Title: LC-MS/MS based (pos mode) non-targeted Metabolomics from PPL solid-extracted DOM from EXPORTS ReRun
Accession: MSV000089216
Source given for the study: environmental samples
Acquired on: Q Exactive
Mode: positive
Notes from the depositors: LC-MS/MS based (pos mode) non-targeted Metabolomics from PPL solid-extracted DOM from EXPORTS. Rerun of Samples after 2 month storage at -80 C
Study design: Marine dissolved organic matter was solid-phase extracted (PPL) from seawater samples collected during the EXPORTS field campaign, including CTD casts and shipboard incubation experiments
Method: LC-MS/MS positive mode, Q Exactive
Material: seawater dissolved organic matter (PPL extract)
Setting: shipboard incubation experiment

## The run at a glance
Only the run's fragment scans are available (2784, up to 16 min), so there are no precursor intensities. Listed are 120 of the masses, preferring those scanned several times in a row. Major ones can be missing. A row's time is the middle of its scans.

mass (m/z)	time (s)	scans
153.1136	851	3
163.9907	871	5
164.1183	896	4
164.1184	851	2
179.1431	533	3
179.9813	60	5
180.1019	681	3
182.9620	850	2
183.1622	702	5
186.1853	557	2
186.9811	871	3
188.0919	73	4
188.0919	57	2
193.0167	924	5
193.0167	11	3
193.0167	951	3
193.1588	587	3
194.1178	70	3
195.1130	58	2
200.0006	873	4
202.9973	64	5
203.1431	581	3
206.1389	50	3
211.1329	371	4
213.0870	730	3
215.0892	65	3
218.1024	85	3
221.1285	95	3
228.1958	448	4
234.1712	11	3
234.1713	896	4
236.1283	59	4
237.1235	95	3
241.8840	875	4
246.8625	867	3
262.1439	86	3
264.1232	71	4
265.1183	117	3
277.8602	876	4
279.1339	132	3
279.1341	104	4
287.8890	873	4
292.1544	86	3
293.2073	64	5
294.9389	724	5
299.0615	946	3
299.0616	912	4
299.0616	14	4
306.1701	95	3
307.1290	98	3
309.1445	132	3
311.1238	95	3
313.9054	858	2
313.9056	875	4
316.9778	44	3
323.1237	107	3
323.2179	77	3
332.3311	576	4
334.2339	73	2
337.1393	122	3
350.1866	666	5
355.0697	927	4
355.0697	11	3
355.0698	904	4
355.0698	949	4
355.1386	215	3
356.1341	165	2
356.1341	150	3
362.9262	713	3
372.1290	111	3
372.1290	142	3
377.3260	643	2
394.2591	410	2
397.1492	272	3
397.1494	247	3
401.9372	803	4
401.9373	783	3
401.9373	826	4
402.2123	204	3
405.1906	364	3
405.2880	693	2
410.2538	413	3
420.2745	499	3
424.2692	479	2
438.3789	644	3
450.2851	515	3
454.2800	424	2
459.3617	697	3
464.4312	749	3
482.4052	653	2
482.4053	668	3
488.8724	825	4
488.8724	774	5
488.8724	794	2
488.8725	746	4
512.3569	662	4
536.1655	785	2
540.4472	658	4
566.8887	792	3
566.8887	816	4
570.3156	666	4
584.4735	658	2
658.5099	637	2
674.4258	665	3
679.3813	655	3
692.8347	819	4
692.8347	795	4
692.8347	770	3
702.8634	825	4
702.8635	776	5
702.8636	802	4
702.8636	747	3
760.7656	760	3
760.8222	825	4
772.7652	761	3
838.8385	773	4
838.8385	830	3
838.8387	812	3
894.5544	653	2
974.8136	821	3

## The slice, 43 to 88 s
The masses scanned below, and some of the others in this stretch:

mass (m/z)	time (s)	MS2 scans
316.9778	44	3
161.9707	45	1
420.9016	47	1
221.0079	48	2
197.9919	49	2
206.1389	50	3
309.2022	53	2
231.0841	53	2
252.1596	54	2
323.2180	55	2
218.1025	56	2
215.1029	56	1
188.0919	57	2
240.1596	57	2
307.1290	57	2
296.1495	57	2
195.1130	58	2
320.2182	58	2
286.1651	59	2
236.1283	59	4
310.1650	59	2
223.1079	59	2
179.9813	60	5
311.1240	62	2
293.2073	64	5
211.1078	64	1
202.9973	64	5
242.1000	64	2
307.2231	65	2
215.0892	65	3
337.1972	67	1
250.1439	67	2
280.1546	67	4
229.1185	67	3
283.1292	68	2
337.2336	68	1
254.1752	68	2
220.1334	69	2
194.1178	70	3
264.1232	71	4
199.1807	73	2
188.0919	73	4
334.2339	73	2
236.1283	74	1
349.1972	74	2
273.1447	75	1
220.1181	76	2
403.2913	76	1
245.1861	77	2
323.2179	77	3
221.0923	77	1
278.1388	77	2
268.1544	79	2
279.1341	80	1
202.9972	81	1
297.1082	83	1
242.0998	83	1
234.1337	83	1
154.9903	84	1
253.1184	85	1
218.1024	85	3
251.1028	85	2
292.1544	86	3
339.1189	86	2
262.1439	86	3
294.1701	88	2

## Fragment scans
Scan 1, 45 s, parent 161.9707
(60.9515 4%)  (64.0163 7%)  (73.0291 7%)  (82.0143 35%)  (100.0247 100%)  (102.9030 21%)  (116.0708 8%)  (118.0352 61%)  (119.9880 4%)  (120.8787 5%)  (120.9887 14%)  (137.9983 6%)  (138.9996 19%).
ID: Losses from the precursor: SO3 to 82.0143.

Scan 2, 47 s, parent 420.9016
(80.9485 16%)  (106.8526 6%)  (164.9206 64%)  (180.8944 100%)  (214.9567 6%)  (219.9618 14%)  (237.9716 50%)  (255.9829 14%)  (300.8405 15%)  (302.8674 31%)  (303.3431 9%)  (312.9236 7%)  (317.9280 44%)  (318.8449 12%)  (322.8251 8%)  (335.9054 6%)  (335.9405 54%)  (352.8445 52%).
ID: Likely inorganic or metal-containing ion.

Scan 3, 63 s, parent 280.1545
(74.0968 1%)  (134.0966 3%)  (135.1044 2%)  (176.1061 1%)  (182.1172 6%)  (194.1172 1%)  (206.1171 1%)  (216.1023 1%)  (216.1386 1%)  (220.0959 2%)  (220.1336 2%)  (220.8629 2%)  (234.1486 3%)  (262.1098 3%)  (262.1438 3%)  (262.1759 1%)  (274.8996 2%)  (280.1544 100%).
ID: The ion is C15H22NO4+.
Peaks:
  74.0968 C4H12N+
  134.0966 C9H12N+
  135.1044 C9H13N+•
  182.1172 C10H16NO2+ (loss of C5H6O2)
  194.1172 C11H16NO2+ (loss of C4H6O2)
  216.1023 C13H14NO2+
  216.1386 C14H18NO+ (loss of CH2O2 + H2O)
  220.1336 C13H18NO2+ (loss of C2H4O2)
  234.1486 C14H20NO2+ (loss of CH2O2)
  262.1438 C15H20NO3+ (loss of H2O)
  280.1544 C15H22NO4+ (precursor)

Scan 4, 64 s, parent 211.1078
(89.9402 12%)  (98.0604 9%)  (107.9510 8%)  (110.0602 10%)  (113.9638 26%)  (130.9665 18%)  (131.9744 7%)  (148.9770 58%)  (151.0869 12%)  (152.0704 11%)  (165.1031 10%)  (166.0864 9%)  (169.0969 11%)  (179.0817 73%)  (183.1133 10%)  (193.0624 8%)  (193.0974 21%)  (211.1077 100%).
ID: The ion is C10H15N2O3+.
Peaks:
  98.0604 C5H8NO+
  110.0602 C6H8NO+
  151.0869 C8H11N2O+ (loss of C2H4O2)
  152.0704 C8H10NO2+ (loss of C2H5NO)
  165.1031 C9H13N2O+ (loss of CH2O2)
  166.0864 C9H12NO2+ (loss of CH3NO)
  169.0969 C8H13N2O2+ (loss of C2H2O)
  179.0817 C9H11N2O2+ (loss of CH4O)
  183.1133 C9H15N2O2+ (loss of CO)
  193.0974 C10H13N2O2+ (loss of H2O)
  211.1077 C10H15N2O3+ (precursor)

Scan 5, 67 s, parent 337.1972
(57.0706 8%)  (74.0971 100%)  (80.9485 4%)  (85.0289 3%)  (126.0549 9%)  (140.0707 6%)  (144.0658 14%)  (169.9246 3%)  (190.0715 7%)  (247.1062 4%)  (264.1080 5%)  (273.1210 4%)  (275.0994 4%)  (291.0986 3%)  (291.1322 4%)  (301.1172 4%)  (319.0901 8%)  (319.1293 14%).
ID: Candidate ion formulas, none certain: C14H29N2O7+ 0.12. Low-mass fragments fit 144.0658 C6H10NO3+, 126.0549 C6H8NO2+, 74.0971 C4H12N+.

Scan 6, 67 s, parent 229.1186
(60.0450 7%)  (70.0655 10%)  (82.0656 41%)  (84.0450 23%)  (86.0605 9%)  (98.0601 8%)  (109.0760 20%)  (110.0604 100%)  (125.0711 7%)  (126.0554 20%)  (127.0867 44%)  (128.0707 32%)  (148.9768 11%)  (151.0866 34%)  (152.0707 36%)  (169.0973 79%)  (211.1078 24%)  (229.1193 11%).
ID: The ion is C10H17N2O4+.
Peaks:
  60.0450 C2H6NO+
  70.0655 C4H8N+
  82.0656 C5H8N+
  84.0450 C4H6NO+
  86.0605 C4H8NO+
  98.0601 C5H8NO+
  109.0760 C6H9N2+
  110.0604 C6H8NO+
  125.0711 C6H9N2O+
  126.0554 C6H8NO2+
  127.0867 C6H11N2O+
  128.0707 C6H10NO2+
  151.0866 C8H11N2O+ (loss of C2H6O3)
  152.0707 C8H10NO2+ (loss of C2H7NO2)
  169.0973 C8H13N2O2+ (loss of C2H4O2)
  211.1078 C10H15N2O3+ (loss of H2O)
  229.1193 C10H17N2O4+ (precursor)

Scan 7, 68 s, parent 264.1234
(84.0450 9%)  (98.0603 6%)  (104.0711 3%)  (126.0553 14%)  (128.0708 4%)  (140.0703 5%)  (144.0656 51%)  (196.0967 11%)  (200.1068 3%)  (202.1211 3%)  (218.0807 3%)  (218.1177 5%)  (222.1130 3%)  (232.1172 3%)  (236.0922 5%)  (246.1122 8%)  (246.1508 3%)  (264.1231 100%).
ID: Likely formula C14H17NO4 ([M+H]+, ion C14H18NO4+).
Peaks:
  84.0450 C4H6NO+
  98.0603 C5H8NO+
  104.0711 C4H10NO2+
  126.0553 C6H8NO2+
  128.0708 C6H10NO2+
  140.0703 C7H10NO2+
  144.0656 C6H10NO3+
  196.0967 C10H14NO3+ (loss of C4H4O)
  200.1068 C13H14NO+ (loss of CH2O2 + H2O)
  218.1177 C13H16NO2+ (loss of CH2O2)
  222.1130 C12H16NO3+ (loss of C2H2O)
  236.0922 C12H14NO4+ (loss of C2H4)
  246.1122 C14H16NO3+ (loss of H2O)
  264.1231 C14H18NO4+ (precursor)

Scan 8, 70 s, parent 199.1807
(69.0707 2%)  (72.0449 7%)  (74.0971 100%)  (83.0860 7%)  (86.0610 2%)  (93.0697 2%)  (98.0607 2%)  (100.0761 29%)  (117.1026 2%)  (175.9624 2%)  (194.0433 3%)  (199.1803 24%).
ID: Likely formula C11H22N2O ([M+H]+, ion C11H23N2O+). Class: Organic carbonic acids and derivatives.
Peaks:
  72.0449 C3H6NO+
  74.0971 C4H12N+
  83.0860 C6H11+
  100.0761 C5H10NO+ (loss of C6H13N)
  199.1803 C11H23N2O+ (precursor)
Ranked candidates for C11H22N2O [M+H]+:
  3-cyclohexyl-1,1-diethylurea, CCN(CC)C(=O)NC1CCCCC1 (0.20)
  other (0.80)

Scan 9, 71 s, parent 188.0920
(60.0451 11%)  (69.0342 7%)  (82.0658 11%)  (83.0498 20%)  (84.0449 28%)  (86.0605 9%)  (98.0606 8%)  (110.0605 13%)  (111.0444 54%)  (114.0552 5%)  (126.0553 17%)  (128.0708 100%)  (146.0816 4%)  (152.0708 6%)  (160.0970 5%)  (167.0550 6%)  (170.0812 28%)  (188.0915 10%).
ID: The ion is C8H14NO4+. Class: Organooxygen compounds. Possibly formed in the source.
Peaks:
  60.0451 C2H6NO+
  69.0342 C4H5O+
  82.0658 C5H8N+
  83.0498 C5H7O+
  84.0449 C4H6NO+
  86.0605 C4H8NO+
  98.0606 C5H8NO+ (loss of C3H6O3)
  110.0605 C6H8NO+ (loss of C2H6O3)
  111.0444 C6H7O2+ (loss of C2H7NO2)
  114.0552 C5H8NO2+ (loss of C3H6O2)
  126.0553 C6H8NO2+ (loss of C2H6O2)
  128.0708 C6H10NO2+ (loss of C2H4O2)
  152.0708 C8H10NO2+ (loss of 2 H2O)
  160.0970 C7H14NO3+ (loss of CO)
  170.0812 C8H12NO3+ (loss of H2O)
  188.0915 C8H14NO4+ (precursor)

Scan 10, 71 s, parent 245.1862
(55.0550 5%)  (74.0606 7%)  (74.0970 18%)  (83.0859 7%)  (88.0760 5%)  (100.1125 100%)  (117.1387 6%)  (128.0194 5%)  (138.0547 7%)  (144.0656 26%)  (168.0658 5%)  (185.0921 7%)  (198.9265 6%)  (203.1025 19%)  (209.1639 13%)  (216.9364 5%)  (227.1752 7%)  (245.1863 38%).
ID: Likely formula C12H24N2O3 ([M+H]+, ion C12H25N2O3+). Class: Fatty Acyls.
Peaks:
  55.0550 C4H7+
  74.0606 C3H8NO+
  74.0970 C4H12N+
  83.0859 C6H11+
  88.0760 C4H10NO+
  100.1125 C6H14N+
  117.1387 C6H17N2+
  144.0656 C6H10NO3+
  227.1752 C12H23N2O2+ (loss of H2O)
  245.1863 C12H25N2O3+ (precursor)
Ranked candidates for C12H24N2O3 [M+H]+:
  6-(6-aminohexylamino)-6-oxohexanoic acid, NCCCCCCNC(=O)CCCCC(=O)O (in silico) (0.10)
  other (0.90)

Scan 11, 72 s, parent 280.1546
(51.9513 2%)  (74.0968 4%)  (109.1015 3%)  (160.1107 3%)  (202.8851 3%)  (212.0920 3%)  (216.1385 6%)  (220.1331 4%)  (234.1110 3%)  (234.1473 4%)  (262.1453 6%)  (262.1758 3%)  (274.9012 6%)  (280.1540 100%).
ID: The ion is C15H22NO4+.
Peaks:
  74.0968 C4H12N+
  109.1015 C8H13+
  212.0920 C10H14NO4+ (loss of C5H8)
  216.1385 C14H18NO+ (loss of CH2O2 + H2O)
  220.1331 C13H18NO2+ (loss of C2H4O2)
  262.1453 C15H20NO3+ (loss of H2O)
  280.1540 C15H22NO4+ (precursor)

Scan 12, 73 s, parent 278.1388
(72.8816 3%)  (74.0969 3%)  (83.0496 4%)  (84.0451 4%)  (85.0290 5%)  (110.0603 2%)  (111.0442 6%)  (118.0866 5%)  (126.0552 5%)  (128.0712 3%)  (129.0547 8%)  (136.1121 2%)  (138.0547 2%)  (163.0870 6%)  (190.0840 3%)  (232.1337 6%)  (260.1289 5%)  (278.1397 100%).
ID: The ion is C15H20NO4+.
Peaks:
  74.0969 C4H12N+
  83.0496 C5H7O+
  84.0451 C4H6NO+
  85.0290 C4H5O2+
  110.0603 C6H8NO+
  111.0442 C6H7O2+
  118.0866 C5H12NO2+
  126.0552 C6H8NO2+
  128.0712 C6H10NO2+
  129.0547 C6H9O3+
  136.1121 C9H14N+
  138.0547 C7H8NO2+
  232.1337 C14H18NO2+ (loss of CH2O2)
  260.1289 C15H18NO3+ (loss of H2O)
  278.1397 C15H20NO4+ (precursor)

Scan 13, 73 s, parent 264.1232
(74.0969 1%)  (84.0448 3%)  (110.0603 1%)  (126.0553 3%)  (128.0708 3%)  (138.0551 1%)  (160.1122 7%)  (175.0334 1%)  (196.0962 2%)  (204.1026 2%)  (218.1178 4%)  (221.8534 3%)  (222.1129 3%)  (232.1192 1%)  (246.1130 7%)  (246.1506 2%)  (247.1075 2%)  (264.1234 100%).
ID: The ion is C14H18NO4+.
Peaks:
  74.0969 C4H12N+
  84.0448 C4H6NO+
  110.0603 C6H8NO+
  126.0553 C6H8NO2+
  128.0708 C6H10NO2+
  138.0551 C7H8NO2+
  160.1122 C11H14N+
  204.1026 C12H14NO2+ (loss of C2H4O2)
  218.1178 C13H16NO2+ (loss of CH2O2)
  222.1129 C12H16NO3+ (loss of C2H2O)
  246.1130 C14H16NO3+ (loss of H2O)
  264.1234 C14H18NO4+ (precursor)

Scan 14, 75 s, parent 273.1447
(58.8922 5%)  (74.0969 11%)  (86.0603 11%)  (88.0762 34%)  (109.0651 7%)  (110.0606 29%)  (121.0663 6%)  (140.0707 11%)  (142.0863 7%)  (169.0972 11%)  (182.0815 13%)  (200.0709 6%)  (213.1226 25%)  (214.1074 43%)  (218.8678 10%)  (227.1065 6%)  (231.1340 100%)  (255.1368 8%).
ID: The ion is C12H21N2O5+.
Peaks:
  74.0969 C4H12N+
  86.0603 C4H8NO+
  88.0762 C4H10NO+
  109.0651 C7H9O+
  110.0606 C6H8NO+
  140.0707 C7H10NO2+
  142.0863 C7H12NO2+
  169.0972 C8H13N2O2+
  182.0815 C9H12NO3+ (loss of C3H9NO2)
  214.1074 C10H16NO4+ (loss of C2H5NO)
  231.1340 C10H19N2O4+ (loss of C2H2O)

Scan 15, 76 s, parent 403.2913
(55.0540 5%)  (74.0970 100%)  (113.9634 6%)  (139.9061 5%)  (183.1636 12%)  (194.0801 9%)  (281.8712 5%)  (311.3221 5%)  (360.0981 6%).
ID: Candidate ion formulas, none certain: C19H39N4O5+ 0.14. Low-mass fragments fit 74.0970 C4H12N+.

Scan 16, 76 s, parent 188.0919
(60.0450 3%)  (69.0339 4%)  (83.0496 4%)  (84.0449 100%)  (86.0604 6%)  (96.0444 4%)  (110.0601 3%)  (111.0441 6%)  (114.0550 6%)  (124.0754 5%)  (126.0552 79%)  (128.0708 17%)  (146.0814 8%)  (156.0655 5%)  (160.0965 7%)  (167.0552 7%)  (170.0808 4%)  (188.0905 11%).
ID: The ion is C8H14NO4+. Class: Organooxygen compounds.
Peaks:
  84.0449 C4H6NO+
  86.0604 C4H8NO+
  96.0444 C5H6NO+ (loss of C3H8O3)
  111.0441 C6H7O2+ (loss of C2H7NO2)
  114.0550 C5H8NO2+ (loss of C3H6O2)
  124.0754 C7H10NO+ (loss of CH2O2 + H2O)
  126.0552 C6H8NO2+ (loss of C2H6O2)
  128.0708 C6H10NO2+ (loss of C2H4O2)
  146.0814 C6H12NO3+ (loss of C2H2O)
  156.0655 C7H10NO3+ (loss of CH4O)
  160.0965 C7H14NO3+ (loss of CO)
  170.0808 C8H12NO3+ (loss of H2O)
  188.0905 C8H14NO4+ (precursor)

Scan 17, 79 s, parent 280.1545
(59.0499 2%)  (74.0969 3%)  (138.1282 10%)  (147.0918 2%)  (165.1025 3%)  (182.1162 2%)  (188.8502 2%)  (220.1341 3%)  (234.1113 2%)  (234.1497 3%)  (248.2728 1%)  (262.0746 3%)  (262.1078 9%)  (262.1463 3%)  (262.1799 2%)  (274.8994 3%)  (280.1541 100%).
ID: The ion is C15H22NO4+. This scan alone may not settle the call.

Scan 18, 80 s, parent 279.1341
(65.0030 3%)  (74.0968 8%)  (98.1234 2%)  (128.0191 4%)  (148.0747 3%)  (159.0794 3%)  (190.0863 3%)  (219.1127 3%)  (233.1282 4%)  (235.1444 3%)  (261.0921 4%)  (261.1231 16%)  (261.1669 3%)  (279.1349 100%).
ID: Likely formula C14H18N2O4 ([M+H]+, ion C14H19N2O4+).
Peaks:
  65.0030 C4HO+
  74.0968 C4H12N+
  190.0863 C11H12NO2+ (loss of C3H7NO2)
  219.1127 C12H15N2O2+ (loss of C2H4O2)
  233.1282 C13H17N2O2+ (loss of CH2O2)
  235.1444 C13H19N2O2+ (loss of CO2)
  261.1231 C14H17N2O3+ (loss of H2O)
  279.1349 C14H19N2O4+ (precursor)

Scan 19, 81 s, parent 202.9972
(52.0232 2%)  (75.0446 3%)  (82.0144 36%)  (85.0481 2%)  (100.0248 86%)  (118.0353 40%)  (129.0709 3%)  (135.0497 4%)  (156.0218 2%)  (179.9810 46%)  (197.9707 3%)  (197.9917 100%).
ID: Reads as magnesium adduct ion (MgC4H7N2O4S+).

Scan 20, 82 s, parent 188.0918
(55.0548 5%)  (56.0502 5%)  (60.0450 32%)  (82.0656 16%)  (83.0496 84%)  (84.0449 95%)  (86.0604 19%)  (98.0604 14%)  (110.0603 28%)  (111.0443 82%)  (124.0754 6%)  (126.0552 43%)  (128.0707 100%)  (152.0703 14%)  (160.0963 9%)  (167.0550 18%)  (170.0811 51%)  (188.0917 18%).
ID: The ion is C8H14NO4+. Class: Organooxygen compounds.
Peaks:
  55.0548 C4H7+
  56.0502 C3H6N+
  60.0450 C2H6NO+
  82.0656 C5H8N+
  83.0496 C5H7O+
  84.0449 C4H6NO+
  86.0604 C4H8NO+
  98.0604 C5H8NO+ (loss of C3H6O3)
  110.0603 C6H8NO+ (loss of C2H6O3)
  111.0443 C6H7O2+ (loss of C2H7NO2)
  124.0754 C7H10NO+ (loss of CH2O2 + H2O)
  126.0552 C6H8NO2+ (loss of C2H6O2)
  128.0707 C6H10NO2+ (loss of C2H4O2)
  152.0703 C8H10NO2+ (loss of 2 H2O)
  160.0963 C7H14NO3+ (loss of CO)
  170.0811 C8H12NO3+ (loss of H2O)
  188.0917 C8H14NO4+ (precursor)

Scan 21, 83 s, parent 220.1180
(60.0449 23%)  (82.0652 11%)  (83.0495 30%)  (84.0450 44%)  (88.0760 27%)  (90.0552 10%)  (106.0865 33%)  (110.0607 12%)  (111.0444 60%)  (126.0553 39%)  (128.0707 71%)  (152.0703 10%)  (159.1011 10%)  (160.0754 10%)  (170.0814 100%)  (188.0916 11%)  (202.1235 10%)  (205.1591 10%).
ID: Likely formula C9H17NO5 ([M+H]+, ion C9H18NO5+). Class: Organooxygen compounds.
Peaks:
  60.0449 C2H6NO+
  82.0652 C5H8N+
  83.0495 C5H7O+
  84.0450 C4H6NO+
  88.0760 C4H10NO+
  90.0552 C3H8NO2+
  106.0865 C4H12NO2+
  110.0607 C6H8NO+
  111.0444 C6H7O2+
  126.0553 C6H8NO2+
  128.0707 C6H10NO2+ (loss of C3H8O3)
  152.0703 C8H10NO2+
  159.1011 C8H15O3+ (loss of CH3NO2)
  170.0814 C8H12NO3+
  188.0916 C8H14NO4+ (loss of CH4O)

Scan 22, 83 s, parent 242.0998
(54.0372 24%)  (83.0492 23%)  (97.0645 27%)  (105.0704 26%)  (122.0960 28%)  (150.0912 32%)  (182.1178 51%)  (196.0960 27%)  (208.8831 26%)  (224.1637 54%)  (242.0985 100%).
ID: The ion is C9H17NNaO5+. This ion alone may not settle the call.

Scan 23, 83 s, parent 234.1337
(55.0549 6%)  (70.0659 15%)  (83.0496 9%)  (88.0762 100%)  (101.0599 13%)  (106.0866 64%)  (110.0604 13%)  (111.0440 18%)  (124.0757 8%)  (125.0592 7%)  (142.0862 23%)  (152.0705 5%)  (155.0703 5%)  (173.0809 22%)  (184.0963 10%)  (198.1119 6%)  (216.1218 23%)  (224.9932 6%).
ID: Likely formula C10H19NO5 ([M+H]+, ion C10H20NO5+).
Peaks:
  55.0549 C4H7+
  70.0659 C4H8N+
  83.0496 C5H7O+
  88.0762 C4H10NO+
  101.0599 C5H9O2+
  106.0866 C4H12NO2+
  110.0604 C6H8NO+
  111.0440 C6H7O2+
  124.0757 C7H10NO+
  125.0592 C7H9O2+
  142.0862 C7H12NO2+ (loss of C3H8O3)
  152.0705 C8H10NO2+
  155.0703 C8H11O3+
  173.0809 C8H13O4+ (loss of C2H7NO)
  184.0963 C9H14NO3+
Ranked candidates for C10H19NO5 [M+H]+:
  O=C(O)CCCCC(=O)OCCNCCO (in silico) (0.08)
  6-[bis(2-hydroxyethyl)amino]-6-oxohexanoic acid, O=C(O)CCCCC(=O)N(CCO)CCO (in silico) (0.04)
  other (0.88)

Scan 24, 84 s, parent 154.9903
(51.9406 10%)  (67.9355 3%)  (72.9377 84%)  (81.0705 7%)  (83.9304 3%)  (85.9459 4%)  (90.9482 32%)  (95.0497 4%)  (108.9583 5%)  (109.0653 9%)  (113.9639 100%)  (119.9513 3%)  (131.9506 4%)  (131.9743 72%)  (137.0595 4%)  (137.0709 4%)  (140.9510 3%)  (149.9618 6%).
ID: Likely inorganic or metal-containing ion.

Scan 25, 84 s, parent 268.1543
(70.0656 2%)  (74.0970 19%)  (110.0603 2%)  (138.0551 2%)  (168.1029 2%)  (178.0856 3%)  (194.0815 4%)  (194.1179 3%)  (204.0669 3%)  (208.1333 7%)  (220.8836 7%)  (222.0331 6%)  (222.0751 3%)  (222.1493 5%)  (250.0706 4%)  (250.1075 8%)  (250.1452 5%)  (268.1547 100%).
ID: The ion is C14H22NO4+.
Peaks:
  70.0656 C4H8N+
  74.0970 C4H12N+
  110.0603 C6H8NO+
  138.0551 C7H8NO2+
  168.1029 C9H14NO2+
  194.0815 C10H12NO3+ (loss of C4H10O)
  194.1179 C11H16NO2+ (loss of C3H6O2)
  208.1333 C12H18NO2+ (loss of C2H4O2)
  222.1493 C13H20NO2+ (loss of CH2O2)
  250.1452 C14H20NO3+ (loss of H2O)
  268.1547 C14H22NO4+ (precursor)

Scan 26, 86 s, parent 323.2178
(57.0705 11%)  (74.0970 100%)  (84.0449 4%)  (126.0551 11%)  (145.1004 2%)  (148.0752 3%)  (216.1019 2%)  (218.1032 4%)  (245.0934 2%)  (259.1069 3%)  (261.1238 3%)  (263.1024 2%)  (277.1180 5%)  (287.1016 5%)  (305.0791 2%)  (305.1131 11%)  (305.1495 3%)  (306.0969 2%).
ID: Candidate ion formulas, none certain: C14H31N2O6+ 0.30. Low-mass fragments fit 74.0970 C4H12N+.

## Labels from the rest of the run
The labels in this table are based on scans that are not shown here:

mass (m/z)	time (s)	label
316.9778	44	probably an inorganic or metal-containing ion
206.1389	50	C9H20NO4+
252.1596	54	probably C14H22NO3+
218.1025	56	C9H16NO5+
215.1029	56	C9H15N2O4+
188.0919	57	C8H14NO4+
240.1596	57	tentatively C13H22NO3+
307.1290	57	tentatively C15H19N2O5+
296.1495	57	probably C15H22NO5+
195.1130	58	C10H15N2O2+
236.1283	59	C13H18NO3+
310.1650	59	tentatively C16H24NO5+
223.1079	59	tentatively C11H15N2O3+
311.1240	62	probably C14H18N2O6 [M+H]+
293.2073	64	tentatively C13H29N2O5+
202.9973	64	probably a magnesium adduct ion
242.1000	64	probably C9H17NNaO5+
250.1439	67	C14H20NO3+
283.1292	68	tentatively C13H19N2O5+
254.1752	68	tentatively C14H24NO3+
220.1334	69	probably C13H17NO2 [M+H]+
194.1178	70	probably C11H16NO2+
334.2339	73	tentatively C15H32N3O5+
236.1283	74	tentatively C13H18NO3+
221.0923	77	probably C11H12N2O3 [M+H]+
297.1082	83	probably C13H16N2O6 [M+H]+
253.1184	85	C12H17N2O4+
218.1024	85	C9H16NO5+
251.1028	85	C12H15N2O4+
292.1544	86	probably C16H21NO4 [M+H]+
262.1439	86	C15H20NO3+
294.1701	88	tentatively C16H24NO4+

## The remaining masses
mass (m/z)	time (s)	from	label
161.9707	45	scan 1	unknown
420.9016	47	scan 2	probably an inorganic or metal-containing ion
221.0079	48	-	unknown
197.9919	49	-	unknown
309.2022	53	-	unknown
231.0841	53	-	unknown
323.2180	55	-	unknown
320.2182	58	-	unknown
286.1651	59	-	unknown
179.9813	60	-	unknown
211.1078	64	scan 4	C10H15N2O3+
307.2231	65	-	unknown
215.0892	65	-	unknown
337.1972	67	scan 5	unknown
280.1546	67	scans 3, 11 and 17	C15H22NO4+
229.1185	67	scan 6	C10H17N2O4+
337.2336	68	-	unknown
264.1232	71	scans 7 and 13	probably C14H17NO4 [M+H]+
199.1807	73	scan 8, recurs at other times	probably C11H22N2O [M+H]+ (perhaps background, or a peak's tail)
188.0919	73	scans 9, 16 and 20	C8H14NO4+
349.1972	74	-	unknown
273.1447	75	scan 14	C12H21N2O5+
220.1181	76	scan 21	probably C9H17NO5 [M+H]+
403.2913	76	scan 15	unknown
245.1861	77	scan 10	probably C12H24N2O3 [M+H]+
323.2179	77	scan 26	unknown
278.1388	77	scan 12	C15H20NO4+
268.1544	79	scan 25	C14H22NO4+
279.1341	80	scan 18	probably C14H18N2O4 [M+H]+
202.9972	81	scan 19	probably a magnesium adduct ion
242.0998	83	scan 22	probably C9H17NNaO5+
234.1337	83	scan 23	probably C10H19NO5 [M+H]+
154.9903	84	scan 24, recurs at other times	probably an inorganic or metal-containing ion (perhaps background, or a peak's tail)
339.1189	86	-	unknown